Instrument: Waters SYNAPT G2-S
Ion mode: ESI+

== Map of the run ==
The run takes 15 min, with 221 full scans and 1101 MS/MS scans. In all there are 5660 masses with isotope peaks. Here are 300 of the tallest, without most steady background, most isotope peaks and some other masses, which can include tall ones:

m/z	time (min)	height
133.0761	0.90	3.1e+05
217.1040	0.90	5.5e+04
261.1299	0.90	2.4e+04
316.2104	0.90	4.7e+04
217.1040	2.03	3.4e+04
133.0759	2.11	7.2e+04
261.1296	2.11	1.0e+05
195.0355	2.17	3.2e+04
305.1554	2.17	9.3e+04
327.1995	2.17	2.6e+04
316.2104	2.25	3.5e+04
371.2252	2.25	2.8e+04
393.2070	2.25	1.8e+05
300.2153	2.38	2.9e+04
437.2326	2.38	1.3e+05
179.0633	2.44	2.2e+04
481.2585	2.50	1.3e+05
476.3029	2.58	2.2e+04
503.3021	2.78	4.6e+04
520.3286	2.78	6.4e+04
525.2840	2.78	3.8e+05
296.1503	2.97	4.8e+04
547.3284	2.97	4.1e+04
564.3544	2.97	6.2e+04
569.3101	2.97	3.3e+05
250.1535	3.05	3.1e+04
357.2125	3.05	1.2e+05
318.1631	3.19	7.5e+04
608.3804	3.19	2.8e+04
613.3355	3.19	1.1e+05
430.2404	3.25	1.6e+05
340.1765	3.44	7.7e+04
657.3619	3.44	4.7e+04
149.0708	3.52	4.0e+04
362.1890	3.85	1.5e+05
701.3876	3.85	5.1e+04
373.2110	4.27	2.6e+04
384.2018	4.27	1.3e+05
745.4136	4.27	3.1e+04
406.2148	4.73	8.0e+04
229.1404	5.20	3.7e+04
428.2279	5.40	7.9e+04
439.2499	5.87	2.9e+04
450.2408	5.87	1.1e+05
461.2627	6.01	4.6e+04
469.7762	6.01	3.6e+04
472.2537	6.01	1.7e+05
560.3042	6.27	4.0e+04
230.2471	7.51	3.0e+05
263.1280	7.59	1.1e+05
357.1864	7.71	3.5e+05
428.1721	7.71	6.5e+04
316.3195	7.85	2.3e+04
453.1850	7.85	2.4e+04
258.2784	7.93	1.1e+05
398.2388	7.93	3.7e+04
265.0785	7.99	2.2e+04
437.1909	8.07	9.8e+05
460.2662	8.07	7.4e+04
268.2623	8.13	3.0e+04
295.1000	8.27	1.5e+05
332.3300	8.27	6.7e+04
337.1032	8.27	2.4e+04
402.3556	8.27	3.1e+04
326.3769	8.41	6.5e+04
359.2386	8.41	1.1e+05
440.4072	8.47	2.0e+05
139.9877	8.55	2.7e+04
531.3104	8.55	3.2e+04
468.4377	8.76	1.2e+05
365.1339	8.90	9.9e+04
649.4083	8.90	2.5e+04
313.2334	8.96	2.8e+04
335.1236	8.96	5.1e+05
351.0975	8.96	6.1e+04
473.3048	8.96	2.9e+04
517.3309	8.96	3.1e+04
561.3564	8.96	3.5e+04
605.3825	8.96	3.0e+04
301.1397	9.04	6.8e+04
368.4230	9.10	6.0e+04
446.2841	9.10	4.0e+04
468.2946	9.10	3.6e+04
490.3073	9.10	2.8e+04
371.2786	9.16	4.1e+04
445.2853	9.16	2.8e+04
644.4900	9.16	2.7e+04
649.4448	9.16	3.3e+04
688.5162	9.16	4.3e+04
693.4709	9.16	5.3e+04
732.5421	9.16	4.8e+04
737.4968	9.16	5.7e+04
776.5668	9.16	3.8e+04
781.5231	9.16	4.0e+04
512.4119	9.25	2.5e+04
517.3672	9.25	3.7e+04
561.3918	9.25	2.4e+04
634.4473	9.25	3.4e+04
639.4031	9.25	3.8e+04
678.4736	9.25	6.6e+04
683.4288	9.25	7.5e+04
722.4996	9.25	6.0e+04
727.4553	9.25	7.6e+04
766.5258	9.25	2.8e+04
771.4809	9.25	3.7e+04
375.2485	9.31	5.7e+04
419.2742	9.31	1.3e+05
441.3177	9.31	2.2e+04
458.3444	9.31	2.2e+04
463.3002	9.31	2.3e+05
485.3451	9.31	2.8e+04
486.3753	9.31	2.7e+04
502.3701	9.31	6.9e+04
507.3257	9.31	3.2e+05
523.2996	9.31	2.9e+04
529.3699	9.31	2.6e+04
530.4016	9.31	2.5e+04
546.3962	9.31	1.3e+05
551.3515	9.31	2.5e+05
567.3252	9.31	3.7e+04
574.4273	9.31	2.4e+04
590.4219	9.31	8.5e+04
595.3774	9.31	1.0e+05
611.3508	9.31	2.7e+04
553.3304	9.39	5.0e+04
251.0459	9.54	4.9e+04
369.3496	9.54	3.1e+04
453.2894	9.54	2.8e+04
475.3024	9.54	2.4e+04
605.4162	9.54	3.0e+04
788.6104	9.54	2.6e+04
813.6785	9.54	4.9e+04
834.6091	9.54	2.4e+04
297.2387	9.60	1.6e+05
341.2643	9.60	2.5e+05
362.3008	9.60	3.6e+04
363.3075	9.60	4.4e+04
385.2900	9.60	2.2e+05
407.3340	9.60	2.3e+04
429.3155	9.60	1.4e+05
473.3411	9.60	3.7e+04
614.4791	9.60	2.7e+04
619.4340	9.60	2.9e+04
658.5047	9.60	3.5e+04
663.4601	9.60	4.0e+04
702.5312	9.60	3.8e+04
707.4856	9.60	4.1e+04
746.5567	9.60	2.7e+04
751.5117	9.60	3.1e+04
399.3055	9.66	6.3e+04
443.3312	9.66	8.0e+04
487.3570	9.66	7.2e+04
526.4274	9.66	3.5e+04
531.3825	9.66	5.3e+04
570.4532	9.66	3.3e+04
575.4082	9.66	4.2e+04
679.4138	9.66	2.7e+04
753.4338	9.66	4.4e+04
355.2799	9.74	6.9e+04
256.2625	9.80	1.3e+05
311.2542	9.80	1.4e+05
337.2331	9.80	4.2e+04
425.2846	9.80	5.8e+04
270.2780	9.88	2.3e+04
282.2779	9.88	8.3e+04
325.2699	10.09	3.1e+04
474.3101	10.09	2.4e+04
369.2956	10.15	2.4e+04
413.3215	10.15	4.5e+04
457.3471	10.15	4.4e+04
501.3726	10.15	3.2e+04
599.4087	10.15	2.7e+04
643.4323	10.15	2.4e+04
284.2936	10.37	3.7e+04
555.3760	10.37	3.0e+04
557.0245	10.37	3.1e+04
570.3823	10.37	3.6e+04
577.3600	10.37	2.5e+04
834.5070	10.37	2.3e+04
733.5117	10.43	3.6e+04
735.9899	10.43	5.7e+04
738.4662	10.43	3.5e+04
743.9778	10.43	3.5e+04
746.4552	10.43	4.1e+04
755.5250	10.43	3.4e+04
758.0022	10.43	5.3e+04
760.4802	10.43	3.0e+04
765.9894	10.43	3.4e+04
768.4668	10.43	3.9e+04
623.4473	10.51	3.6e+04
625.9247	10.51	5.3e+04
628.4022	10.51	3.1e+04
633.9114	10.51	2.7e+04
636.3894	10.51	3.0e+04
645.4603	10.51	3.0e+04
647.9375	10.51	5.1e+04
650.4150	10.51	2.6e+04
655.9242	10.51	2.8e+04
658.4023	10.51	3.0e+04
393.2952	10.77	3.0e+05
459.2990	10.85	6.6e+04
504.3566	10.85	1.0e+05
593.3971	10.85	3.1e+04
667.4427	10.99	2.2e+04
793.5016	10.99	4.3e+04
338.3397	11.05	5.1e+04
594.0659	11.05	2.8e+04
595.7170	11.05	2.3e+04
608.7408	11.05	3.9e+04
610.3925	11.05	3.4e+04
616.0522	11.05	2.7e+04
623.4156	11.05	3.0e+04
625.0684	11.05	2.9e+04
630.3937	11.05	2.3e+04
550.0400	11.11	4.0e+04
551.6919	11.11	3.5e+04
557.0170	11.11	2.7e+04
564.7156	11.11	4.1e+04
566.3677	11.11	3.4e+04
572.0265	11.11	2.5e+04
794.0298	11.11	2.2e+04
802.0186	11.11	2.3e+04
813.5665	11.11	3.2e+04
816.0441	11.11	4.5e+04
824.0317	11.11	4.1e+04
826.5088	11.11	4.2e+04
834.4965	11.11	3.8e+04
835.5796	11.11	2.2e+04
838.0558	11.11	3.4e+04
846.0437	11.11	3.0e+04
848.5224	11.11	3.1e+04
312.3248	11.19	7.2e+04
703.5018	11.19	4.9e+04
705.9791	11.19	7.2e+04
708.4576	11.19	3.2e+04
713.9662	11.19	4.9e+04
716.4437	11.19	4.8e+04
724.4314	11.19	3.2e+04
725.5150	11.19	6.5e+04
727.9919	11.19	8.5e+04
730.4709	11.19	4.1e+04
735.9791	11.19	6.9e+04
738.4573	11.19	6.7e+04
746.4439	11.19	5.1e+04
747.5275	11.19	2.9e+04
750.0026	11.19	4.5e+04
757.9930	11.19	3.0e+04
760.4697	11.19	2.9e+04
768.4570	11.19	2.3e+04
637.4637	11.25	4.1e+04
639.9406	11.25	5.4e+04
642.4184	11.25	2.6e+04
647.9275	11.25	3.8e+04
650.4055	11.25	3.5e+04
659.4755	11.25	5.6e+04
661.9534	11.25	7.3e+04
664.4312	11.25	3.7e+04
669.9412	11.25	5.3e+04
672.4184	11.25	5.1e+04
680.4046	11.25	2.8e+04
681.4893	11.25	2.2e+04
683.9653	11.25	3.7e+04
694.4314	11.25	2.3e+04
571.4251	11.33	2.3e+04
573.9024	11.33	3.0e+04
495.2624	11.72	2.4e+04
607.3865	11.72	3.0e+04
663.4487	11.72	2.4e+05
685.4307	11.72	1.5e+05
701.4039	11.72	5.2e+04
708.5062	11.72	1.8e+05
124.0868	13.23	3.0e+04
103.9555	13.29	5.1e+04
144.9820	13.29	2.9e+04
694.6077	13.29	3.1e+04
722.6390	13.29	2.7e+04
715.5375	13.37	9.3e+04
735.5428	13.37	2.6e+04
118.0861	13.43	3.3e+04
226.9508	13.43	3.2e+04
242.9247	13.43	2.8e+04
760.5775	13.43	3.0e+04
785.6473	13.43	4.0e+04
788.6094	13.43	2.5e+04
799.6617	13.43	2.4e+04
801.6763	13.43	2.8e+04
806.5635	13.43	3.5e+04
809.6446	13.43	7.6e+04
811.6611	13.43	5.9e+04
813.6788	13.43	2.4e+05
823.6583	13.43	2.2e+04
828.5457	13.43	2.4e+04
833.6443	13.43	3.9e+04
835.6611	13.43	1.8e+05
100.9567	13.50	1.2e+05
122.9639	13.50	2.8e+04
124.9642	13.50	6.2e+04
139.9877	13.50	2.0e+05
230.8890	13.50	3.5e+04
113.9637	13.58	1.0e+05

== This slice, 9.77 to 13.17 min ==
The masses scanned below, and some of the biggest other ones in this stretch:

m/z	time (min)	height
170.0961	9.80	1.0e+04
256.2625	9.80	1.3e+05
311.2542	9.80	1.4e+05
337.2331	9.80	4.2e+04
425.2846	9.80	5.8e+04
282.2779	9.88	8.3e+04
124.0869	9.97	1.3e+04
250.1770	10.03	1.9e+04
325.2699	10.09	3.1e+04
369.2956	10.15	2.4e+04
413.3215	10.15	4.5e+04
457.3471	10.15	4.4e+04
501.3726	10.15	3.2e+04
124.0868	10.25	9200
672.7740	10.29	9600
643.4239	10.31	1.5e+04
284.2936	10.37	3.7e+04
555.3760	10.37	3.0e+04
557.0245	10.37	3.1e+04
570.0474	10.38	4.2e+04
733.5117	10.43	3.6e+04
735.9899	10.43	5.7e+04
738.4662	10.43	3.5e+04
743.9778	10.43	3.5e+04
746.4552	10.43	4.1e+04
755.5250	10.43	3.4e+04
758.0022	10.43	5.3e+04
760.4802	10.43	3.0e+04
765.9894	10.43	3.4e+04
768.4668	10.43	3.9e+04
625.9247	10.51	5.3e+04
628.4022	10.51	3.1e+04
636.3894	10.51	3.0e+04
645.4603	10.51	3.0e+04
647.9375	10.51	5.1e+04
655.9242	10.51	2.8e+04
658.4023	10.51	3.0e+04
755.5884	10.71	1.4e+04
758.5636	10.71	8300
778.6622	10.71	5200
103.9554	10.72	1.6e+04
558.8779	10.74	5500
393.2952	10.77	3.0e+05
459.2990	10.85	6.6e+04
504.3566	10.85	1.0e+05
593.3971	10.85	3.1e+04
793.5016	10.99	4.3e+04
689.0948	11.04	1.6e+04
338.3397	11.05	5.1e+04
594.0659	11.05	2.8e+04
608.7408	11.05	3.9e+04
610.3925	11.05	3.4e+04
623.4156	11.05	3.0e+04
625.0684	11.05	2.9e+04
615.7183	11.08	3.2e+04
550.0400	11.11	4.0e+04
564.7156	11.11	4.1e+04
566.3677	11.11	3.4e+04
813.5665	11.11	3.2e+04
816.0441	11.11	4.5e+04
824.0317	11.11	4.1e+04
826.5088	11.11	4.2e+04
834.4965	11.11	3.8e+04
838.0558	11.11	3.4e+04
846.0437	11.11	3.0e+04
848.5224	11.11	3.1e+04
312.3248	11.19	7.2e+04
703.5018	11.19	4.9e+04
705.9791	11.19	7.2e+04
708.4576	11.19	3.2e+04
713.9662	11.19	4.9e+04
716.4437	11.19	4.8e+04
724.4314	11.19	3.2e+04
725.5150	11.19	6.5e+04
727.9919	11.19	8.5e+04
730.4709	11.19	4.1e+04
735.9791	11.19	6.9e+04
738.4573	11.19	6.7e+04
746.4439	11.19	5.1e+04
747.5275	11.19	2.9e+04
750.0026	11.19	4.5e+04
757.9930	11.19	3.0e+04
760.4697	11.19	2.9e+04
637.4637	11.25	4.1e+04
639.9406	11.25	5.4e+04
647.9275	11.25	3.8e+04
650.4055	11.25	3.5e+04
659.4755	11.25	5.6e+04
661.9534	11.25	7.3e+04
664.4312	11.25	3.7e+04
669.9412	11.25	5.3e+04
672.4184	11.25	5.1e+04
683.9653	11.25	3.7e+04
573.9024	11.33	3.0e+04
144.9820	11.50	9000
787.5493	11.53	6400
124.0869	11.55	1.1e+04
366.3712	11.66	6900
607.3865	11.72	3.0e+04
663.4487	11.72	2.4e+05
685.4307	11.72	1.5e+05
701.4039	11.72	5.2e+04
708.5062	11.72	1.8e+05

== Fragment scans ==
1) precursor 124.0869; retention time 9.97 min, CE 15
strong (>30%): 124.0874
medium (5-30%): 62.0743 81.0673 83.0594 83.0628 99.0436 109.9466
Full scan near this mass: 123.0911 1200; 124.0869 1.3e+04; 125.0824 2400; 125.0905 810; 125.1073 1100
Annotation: Ion formula probably C6H10N3+. This spectrum alone may not be enough to confirm it.

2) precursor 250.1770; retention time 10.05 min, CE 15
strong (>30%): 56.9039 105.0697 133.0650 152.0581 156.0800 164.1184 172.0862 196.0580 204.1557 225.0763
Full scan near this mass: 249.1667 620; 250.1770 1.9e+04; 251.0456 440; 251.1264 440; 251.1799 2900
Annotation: Not annotated.

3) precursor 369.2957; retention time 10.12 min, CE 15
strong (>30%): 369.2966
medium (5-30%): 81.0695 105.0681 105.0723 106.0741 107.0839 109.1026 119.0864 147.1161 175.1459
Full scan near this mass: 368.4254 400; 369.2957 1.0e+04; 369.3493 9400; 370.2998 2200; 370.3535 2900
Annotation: No confident match or formula. The spectrum may be mixed.

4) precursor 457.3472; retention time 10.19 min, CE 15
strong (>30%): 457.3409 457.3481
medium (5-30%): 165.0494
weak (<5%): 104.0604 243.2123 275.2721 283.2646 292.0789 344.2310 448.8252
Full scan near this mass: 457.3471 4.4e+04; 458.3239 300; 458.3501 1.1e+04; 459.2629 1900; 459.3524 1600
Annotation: Unknown.

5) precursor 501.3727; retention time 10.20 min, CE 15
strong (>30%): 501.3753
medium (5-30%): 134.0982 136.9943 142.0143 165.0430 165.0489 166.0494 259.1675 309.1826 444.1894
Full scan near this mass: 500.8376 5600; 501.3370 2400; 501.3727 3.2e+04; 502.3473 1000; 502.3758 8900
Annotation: No confident match or formula.

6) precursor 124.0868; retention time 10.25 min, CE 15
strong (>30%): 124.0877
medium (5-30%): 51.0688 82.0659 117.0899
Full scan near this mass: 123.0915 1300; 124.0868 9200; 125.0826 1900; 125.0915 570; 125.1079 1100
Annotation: Ion formula probably C6H10N3+.

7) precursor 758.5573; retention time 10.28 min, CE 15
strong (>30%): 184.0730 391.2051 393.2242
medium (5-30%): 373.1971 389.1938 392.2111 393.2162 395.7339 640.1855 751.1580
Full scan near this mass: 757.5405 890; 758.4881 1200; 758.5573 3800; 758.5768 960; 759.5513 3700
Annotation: Candidate ion formulas, none certain: C42H82NO6P2+, score 0.18. The spectrum may be mixed.

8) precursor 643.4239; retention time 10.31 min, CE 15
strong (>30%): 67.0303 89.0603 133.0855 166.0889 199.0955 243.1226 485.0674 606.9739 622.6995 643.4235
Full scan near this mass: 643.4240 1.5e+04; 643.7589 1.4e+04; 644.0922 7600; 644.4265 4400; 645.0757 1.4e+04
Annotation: No confident match or formula. The spectrum may be mixed.

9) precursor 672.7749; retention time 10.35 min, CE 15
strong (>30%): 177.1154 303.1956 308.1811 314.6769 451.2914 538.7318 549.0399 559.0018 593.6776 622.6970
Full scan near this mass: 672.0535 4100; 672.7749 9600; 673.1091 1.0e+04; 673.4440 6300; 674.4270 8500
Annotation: Not annotated. The spectrum may be mixed.

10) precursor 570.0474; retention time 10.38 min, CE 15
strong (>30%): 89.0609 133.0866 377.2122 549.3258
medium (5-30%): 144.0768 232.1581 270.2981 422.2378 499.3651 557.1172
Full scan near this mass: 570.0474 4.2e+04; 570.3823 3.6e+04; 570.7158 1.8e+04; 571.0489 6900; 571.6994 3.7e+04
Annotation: Unknown. The spectrum may be mixed.

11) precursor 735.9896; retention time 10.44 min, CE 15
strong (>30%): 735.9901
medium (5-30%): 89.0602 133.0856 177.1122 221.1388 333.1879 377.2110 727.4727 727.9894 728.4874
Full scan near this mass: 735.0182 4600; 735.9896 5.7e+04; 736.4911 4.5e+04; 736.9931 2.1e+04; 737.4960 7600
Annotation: Unassigned. The spectrum may be mixed.

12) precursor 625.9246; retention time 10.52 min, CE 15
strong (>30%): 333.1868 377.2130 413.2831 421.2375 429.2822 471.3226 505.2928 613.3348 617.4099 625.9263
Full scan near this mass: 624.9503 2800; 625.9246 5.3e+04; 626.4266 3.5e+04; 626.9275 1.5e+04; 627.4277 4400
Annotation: Not annotated.

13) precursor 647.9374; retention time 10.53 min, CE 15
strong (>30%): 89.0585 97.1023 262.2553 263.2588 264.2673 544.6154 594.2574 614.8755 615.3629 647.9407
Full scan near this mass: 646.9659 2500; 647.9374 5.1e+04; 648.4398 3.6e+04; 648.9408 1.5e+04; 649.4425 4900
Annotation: Unassigned.

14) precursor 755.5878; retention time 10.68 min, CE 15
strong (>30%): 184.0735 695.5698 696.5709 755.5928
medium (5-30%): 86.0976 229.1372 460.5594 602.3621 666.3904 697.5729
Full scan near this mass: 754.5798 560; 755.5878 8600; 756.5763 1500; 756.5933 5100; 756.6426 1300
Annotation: Neutral losses: C2H4O2 to 695.5698.

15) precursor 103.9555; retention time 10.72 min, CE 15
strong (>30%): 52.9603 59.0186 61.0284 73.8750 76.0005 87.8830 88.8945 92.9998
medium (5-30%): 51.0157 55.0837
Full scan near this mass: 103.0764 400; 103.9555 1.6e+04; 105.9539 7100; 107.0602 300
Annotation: Unknown.

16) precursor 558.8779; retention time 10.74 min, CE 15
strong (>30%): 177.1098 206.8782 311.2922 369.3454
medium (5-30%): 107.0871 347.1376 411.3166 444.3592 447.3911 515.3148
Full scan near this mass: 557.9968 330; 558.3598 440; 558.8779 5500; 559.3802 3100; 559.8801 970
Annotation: Unassigned. The spectrum may be mixed.

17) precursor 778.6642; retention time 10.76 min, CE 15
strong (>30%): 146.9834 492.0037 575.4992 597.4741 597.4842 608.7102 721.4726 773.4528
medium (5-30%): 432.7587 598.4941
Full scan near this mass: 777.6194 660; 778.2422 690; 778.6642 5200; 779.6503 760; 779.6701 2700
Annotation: Not annotated. The spectrum may be mixed.

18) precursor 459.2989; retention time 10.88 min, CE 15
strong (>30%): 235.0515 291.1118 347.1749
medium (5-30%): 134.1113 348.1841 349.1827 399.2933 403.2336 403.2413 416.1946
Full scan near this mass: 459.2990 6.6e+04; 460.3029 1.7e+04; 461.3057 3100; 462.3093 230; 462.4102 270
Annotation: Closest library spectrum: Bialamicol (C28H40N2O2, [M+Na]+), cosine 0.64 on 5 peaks; too weak to name it.

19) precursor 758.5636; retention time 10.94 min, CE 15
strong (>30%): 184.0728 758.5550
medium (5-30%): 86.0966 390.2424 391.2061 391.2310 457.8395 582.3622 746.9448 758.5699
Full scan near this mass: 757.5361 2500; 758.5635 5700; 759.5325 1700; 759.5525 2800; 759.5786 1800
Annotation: Ion formula probably C42H81NO8P+. Estimated probability 0.58. The spectrum may be mixed.
Assigned peaks:
758.5699: C42H81NO8P+ (precursor)
184.0728: C5H15NO4P+
86.0966: C5H12N+

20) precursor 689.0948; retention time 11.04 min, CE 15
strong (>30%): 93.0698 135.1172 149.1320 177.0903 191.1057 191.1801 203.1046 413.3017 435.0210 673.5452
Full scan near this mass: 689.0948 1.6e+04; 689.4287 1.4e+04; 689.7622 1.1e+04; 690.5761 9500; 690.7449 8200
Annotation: No annotation. The spectrum may be mixed.

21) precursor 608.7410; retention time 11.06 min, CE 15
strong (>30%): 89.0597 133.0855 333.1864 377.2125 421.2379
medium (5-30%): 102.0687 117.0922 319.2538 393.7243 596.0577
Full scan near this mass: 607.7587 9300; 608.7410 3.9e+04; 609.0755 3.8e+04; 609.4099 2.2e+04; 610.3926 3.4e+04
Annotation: No confident match or formula. The spectrum may be mixed.

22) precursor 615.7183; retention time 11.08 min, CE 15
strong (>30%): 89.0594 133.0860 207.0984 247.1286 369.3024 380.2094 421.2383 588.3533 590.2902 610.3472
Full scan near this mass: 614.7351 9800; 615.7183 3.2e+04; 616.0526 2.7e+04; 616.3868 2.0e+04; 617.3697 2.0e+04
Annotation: Not annotated. The spectrum may be mixed.

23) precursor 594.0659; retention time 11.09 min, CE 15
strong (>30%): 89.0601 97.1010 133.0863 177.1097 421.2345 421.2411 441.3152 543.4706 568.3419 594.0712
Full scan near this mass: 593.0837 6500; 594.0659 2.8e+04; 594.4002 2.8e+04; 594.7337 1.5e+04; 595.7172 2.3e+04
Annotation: Unknown. The spectrum may be mixed.

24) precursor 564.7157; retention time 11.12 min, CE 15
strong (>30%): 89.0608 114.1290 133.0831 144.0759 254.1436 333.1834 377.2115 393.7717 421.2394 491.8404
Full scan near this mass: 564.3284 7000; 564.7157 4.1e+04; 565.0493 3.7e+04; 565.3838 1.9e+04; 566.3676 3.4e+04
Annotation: Not annotated. The spectrum may be mixed.

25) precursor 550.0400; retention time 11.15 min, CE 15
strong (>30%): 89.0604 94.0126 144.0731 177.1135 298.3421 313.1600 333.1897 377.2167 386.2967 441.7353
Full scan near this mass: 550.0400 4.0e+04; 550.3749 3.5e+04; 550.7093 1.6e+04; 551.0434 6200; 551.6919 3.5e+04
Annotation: No confident match or formula. The spectrum may be mixed.

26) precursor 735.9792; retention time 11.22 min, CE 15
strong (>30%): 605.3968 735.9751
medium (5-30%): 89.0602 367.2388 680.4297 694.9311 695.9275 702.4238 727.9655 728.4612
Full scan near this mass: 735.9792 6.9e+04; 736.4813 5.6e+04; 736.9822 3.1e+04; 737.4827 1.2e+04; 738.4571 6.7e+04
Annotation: Unassigned.

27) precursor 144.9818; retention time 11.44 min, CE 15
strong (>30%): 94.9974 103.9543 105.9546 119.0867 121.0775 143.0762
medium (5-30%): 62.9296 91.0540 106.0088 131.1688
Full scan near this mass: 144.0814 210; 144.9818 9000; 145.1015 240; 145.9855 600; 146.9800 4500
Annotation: Not annotated.

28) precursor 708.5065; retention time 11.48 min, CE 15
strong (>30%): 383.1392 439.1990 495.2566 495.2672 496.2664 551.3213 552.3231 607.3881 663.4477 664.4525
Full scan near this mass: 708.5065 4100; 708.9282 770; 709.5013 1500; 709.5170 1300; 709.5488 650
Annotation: No annotation. The spectrum may be mixed.

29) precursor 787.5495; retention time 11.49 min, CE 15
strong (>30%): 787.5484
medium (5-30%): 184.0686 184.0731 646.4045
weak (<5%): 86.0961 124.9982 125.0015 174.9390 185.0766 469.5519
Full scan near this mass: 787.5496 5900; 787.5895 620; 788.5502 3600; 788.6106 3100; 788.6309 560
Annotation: No annotation. The spectrum may be mixed.

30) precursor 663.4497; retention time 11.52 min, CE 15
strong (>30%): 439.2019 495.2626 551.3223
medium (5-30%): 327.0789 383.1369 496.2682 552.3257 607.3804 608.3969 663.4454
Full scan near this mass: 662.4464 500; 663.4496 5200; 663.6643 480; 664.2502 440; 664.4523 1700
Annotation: [M+H]+ of C42H63O4P, probably Tris(2,4-di-tert-butylphenyl)phosphate, CC(C)(C)c1ccc(OP(=O)(Oc2ccc(C(C)(C)C)cc2C(C)(C)C)Oc2ccc(C(C)(C)C)cc2C(C)(C)C)c(C(C)(C)C)c1.

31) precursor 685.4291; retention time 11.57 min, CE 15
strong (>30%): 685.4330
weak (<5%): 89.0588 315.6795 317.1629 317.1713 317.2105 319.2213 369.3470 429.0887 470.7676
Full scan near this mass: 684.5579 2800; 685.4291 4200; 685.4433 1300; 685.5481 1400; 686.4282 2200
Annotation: Comes out with scan 30, and the two masses fit one molecule, C42H63O4P, as [M+H]+ there and [M+Na]+ here. That would make the ion C42H63NaO4P+.

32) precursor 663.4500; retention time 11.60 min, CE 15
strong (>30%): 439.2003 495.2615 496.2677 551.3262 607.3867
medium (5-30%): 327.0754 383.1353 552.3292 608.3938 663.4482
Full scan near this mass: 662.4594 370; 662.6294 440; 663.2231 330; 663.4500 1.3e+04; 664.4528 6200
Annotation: Ion formula C42H64O4P+; adduct and structure open. A better scan would help confirm this.

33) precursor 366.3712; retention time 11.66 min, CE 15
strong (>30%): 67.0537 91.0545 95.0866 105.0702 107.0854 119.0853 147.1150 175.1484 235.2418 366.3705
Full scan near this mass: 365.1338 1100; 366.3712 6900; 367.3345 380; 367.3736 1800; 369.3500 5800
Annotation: Ion formula probably C24H48NO+. This spectrum alone may not be enough to confirm it.

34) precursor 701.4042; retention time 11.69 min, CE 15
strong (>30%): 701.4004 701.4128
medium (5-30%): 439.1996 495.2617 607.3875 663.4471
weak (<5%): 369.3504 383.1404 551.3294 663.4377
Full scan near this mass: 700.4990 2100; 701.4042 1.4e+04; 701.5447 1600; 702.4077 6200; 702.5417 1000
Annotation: Elutes with scan 30, and together they fit one molecule, C42H63O4P, as [M+H]+ there and [M+K]+ here. Tentatively Tris(2,4-di-tert-butylphenyl)phosphate, CC(C)(C)c1ccc(OP(=O)(Oc2ccc(C(C)(C)C)cc2C(C)(C)C)Oc2ccc(C(C)(C)C)cc2C(C)(C)C)c(C(C)(C)C)c1 (C42H63O4P, [M+K]+). This ion alone may not settle the call. Estimated probability 0.70.
Assigned peaks:
701.4128: C42H63KO4P+ (precursor)
369.3504: C27H45+

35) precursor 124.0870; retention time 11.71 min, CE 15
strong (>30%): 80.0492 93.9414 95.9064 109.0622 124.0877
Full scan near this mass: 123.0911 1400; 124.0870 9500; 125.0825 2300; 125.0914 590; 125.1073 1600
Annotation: Ion formula probably C6H10N3+. A better scan would help confirm this.

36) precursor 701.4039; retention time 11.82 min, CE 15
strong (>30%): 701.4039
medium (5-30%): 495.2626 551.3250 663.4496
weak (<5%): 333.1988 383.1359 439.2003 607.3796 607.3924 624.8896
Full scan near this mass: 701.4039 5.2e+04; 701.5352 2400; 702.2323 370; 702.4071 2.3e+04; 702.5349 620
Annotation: This mass peaks at the same time as that of scan 30, and the two masses fit one molecule, C42H63O4P, as [M+H]+ there and [M+K]+ here. From this scan alone: No annotation.

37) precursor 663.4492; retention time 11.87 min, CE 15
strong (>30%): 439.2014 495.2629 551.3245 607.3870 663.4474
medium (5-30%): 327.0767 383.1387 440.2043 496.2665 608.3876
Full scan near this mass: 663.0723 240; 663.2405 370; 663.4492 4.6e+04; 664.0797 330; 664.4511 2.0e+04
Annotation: Ion formula C42H64O4P+; adduct and structure open. A better scan would help confirm this.

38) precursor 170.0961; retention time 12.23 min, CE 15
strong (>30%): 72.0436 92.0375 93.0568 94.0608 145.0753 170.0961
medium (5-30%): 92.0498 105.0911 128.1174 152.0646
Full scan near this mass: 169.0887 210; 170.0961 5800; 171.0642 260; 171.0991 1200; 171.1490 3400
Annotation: Ion formula probably C12H12N+. A better scan would help confirm this. Much of the strong signal is not assigned to this ion.

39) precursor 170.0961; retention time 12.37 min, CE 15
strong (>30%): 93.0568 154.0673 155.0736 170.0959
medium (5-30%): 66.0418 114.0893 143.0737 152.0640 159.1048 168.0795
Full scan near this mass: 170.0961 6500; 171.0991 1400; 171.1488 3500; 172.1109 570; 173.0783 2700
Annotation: Ion formula C12H12N+; adduct and structure open. A better scan would help confirm this.

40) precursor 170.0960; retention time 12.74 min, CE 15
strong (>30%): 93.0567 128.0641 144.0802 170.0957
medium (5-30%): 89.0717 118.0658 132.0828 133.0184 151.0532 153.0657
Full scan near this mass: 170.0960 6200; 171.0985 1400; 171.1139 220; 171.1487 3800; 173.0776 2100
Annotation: Ion formula C12H12N+; adduct and structure open.

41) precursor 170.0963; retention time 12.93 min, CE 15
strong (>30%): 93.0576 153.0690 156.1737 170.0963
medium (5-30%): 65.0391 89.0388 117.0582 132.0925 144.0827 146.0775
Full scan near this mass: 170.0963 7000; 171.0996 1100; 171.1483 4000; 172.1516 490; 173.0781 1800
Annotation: Ion formula C12H12N+; adduct and structure open. Estimated probability 0.94.
Assigned peaks:
170.0963: C12H12N+ (precursor)
153.0690: C12H9+
117.0582: C8H7N+•
93.0576: C6H7N+•
89.0388: C7H5+
65.0391: C5H5+

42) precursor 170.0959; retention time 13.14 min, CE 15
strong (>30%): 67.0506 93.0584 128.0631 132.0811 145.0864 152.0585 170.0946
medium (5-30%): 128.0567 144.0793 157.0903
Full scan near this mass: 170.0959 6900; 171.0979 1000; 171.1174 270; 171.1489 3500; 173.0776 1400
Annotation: Unknown.

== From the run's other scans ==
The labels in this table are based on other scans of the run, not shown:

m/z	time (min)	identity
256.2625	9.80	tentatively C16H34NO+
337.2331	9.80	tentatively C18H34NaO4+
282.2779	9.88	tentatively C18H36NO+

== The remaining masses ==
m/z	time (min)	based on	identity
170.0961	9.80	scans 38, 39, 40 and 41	tentatively C12H12N+ (the spectrum may be mixed)
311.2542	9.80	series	likely a PEG-type polymer or detergent, in a series with steps of C2H4O
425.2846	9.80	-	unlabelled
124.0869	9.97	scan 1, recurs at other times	tentatively C6H10N3+ (perhaps background, or a peak's tail)
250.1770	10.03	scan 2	unlabelled
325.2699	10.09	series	likely a PEG-type polymer or detergent, in a series with steps of C2H4O
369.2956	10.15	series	likely a PEG-type polymer or detergent, in a series with steps of C2H4O
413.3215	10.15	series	likely a PEG-type polymer or detergent, in a series with steps of C2H4O
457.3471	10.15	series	likely a PEG-type polymer or detergent, in a series with steps of C2H4O
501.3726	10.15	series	likely a PEG-type polymer or detergent, in a series with steps of C2H4O
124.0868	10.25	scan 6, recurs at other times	tentatively C6H10N3+ (perhaps background, or a peak's tail)
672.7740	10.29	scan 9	unlabelled
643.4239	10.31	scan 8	unlabelled
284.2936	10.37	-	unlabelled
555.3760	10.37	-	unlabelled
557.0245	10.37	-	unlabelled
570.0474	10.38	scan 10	unlabelled
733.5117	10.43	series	likely a PEG-type polymer or detergent, in a series with steps of C2H4O
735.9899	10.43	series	likely a PEG-type polymer or detergent, in a series with steps of C2H4O
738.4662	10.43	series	likely a PEG-type polymer or detergent, in a series with steps of C2H4O
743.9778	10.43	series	likely a PEG-type polymer or detergent, in a series with steps of C2H4O
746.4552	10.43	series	likely a PEG-type polymer or detergent, in a series with steps of C2H4O
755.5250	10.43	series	likely a PEG-type polymer or detergent, in a series with steps of C2H4O
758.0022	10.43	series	likely a PEG-type polymer or detergent, in a series with steps of C2H4O
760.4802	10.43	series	likely a PEG-type polymer or detergent, in a series with steps of C2H4O
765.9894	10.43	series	likely a PEG-type polymer or detergent, in a series with steps of C2H4O
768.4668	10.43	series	likely a PEG-type polymer or detergent, in a series with steps of C2H4O
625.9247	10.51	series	likely a PEG-type polymer or detergent, in a series with steps of C2H4O
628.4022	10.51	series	likely a PEG-type polymer or detergent, in a series with steps of C2H4O
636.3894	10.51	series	likely a PEG-type polymer or detergent, in a series with steps of C2H4O
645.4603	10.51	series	likely a PEG-type polymer or detergent, in a series with steps of C2H4O
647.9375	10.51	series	likely a PEG-type polymer or detergent, in a series with steps of C2H4O
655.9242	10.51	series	likely a PEG-type polymer or detergent, in a series with steps of C2H4O
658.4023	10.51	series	likely a PEG-type polymer or detergent, in a series with steps of C2H4O
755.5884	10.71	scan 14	unlabelled
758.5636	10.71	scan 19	tentatively C42H81NO8P+ (the spectrum may be mixed)
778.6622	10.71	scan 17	unlabelled
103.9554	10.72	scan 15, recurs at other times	unlabelled (perhaps background, or a peak's tail)
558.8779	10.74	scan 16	unlabelled
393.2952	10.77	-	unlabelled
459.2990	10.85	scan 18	unlabelled
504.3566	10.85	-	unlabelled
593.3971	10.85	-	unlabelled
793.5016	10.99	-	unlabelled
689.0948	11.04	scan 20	unlabelled
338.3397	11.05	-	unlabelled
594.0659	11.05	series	likely a PEG-type polymer or detergent, in a series with steps of C2H4O
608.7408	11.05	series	likely a PEG-type polymer or detergent, in a series with steps of C2H4O
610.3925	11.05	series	likely a PEG-type polymer or detergent, in a series with steps of C2H4O
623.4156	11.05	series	likely a PEG-type polymer or detergent, in a series with steps of C2H4O
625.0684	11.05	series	likely a PEG-type polymer or detergent, in a series with steps of C2H4O
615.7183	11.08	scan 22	unlabelled
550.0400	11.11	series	likely a PEG-type polymer or detergent, in a series with steps of C2H4O
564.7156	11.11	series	likely a PEG-type polymer or detergent, in a series with steps of C2H4O
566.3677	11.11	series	likely a PEG-type polymer or detergent, in a series with steps of C2H4O
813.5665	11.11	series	likely a PEG-type polymer or detergent, in a series with steps of C2H4O
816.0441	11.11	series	likely a PEG-type polymer or detergent, in a series with steps of C2H4O
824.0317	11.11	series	likely a PEG-type polymer or detergent, in a series with steps of C2H4O
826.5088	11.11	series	likely a PEG-type polymer or detergent, in a series with steps of C2H4O
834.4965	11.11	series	likely a PEG-type polymer or detergent, in a series with steps of C2H4O
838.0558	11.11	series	likely a PEG-type polymer or detergent, in a series with steps of C2H4O
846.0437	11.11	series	likely a PEG-type polymer or detergent, in a series with steps of C2H4O
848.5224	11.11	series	likely a PEG-type polymer or detergent, in a series with steps of C2H4O
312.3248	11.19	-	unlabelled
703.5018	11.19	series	likely a PEG-type polymer or detergent, in a series with steps of C2H4O
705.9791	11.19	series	likely a PEG-type polymer or detergent, in a series with steps of C2H4O
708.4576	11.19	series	likely a PEG-type polymer or detergent, in a series with steps of C2H4O
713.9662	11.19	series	likely a PEG-type polymer or detergent, in a series with steps of C2H4O
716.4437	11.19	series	likely a PEG-type polymer or detergent, in a series with steps of C2H4O
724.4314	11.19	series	likely a PEG-type polymer or detergent, in a series with steps of C2H4O
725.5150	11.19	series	likely a PEG-type polymer or detergent, in a series with steps of C2H4O
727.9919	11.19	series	likely a PEG-type polymer or detergent, in a series with steps of C2H4O
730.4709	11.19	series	likely a PEG-type polymer or detergent, in a series with steps of C2H4O
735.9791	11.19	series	likely a PEG-type polymer or detergent, in a series with steps of C2H4O
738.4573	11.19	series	likely a PEG-type polymer or detergent, in a series with steps of C2H4O
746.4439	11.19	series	likely a PEG-type polymer or detergent, in a series with steps of C2H4O
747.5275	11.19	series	likely a PEG-type polymer or detergent, in a series with steps of C2H4O
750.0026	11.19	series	likely a PEG-type polymer or detergent, in a series with steps of C2H4O
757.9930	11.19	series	likely a PEG-type polymer or detergent, in a series with steps of C2H4O
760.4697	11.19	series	likely a PEG-type polymer or detergent, in a series with steps of C2H4O
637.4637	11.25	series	likely a PEG-type polymer or detergent, in a series with steps of C2H4O
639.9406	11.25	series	likely a PEG-type polymer or detergent, in a series with steps of C2H4O
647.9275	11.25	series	likely a PEG-type polymer or detergent, in a series with steps of C2H4O
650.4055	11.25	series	likely a PEG-type polymer or detergent, in a series with steps of C2H4O
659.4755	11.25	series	likely a PEG-type polymer or detergent, in a series with steps of C2H4O
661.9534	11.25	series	likely a PEG-type polymer or detergent, in a series with steps of C2H4O
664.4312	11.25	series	likely a PEG-type polymer or detergent, in a series with steps of C2H4O
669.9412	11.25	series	likely a PEG-type polymer or detergent, in a series with steps of C2H4O
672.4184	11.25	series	likely a PEG-type polymer or detergent, in a series with steps of C2H4O
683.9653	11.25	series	likely a PEG-type polymer or detergent, in a series with steps of C2H4O
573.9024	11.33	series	likely a PEG-type polymer or detergent, in a series with steps of C2H4O
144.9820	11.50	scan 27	unlabelled
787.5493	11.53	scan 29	unlabelled
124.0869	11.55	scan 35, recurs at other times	tentatively C6H10N3+ (perhaps background, or a peak's tail)
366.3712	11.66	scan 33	tentatively C24H48NO+
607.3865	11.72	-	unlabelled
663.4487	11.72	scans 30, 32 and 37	likely Tris(2,4-di-tert-butylphenyl)phosphate, C42H63O4P [M+H]+, usually a lab contaminant
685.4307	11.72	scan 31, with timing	probably [M+Na]+ of the molecule that gives 663.4487 (likely Tris(2,4-di-tert-butylphenyl)phosphate), usually a lab contaminant
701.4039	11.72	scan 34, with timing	probably [M+K]+ of the molecule that gives 663.4487 (likely Tris(2,4-di-tert-butylphenyl)phosphate), usually a lab contaminant
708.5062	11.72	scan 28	unlabelled

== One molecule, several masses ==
- At 11.72 min, 3 masses probably come from one molecule, likely Tris(2,4-di-tert-butylphenyl)phosphate (C42H63O4P), usually a lab contaminant: 663.4487 [M+H]+, 685.4307 [M+Na]+ and 701.4039 [M+K]+.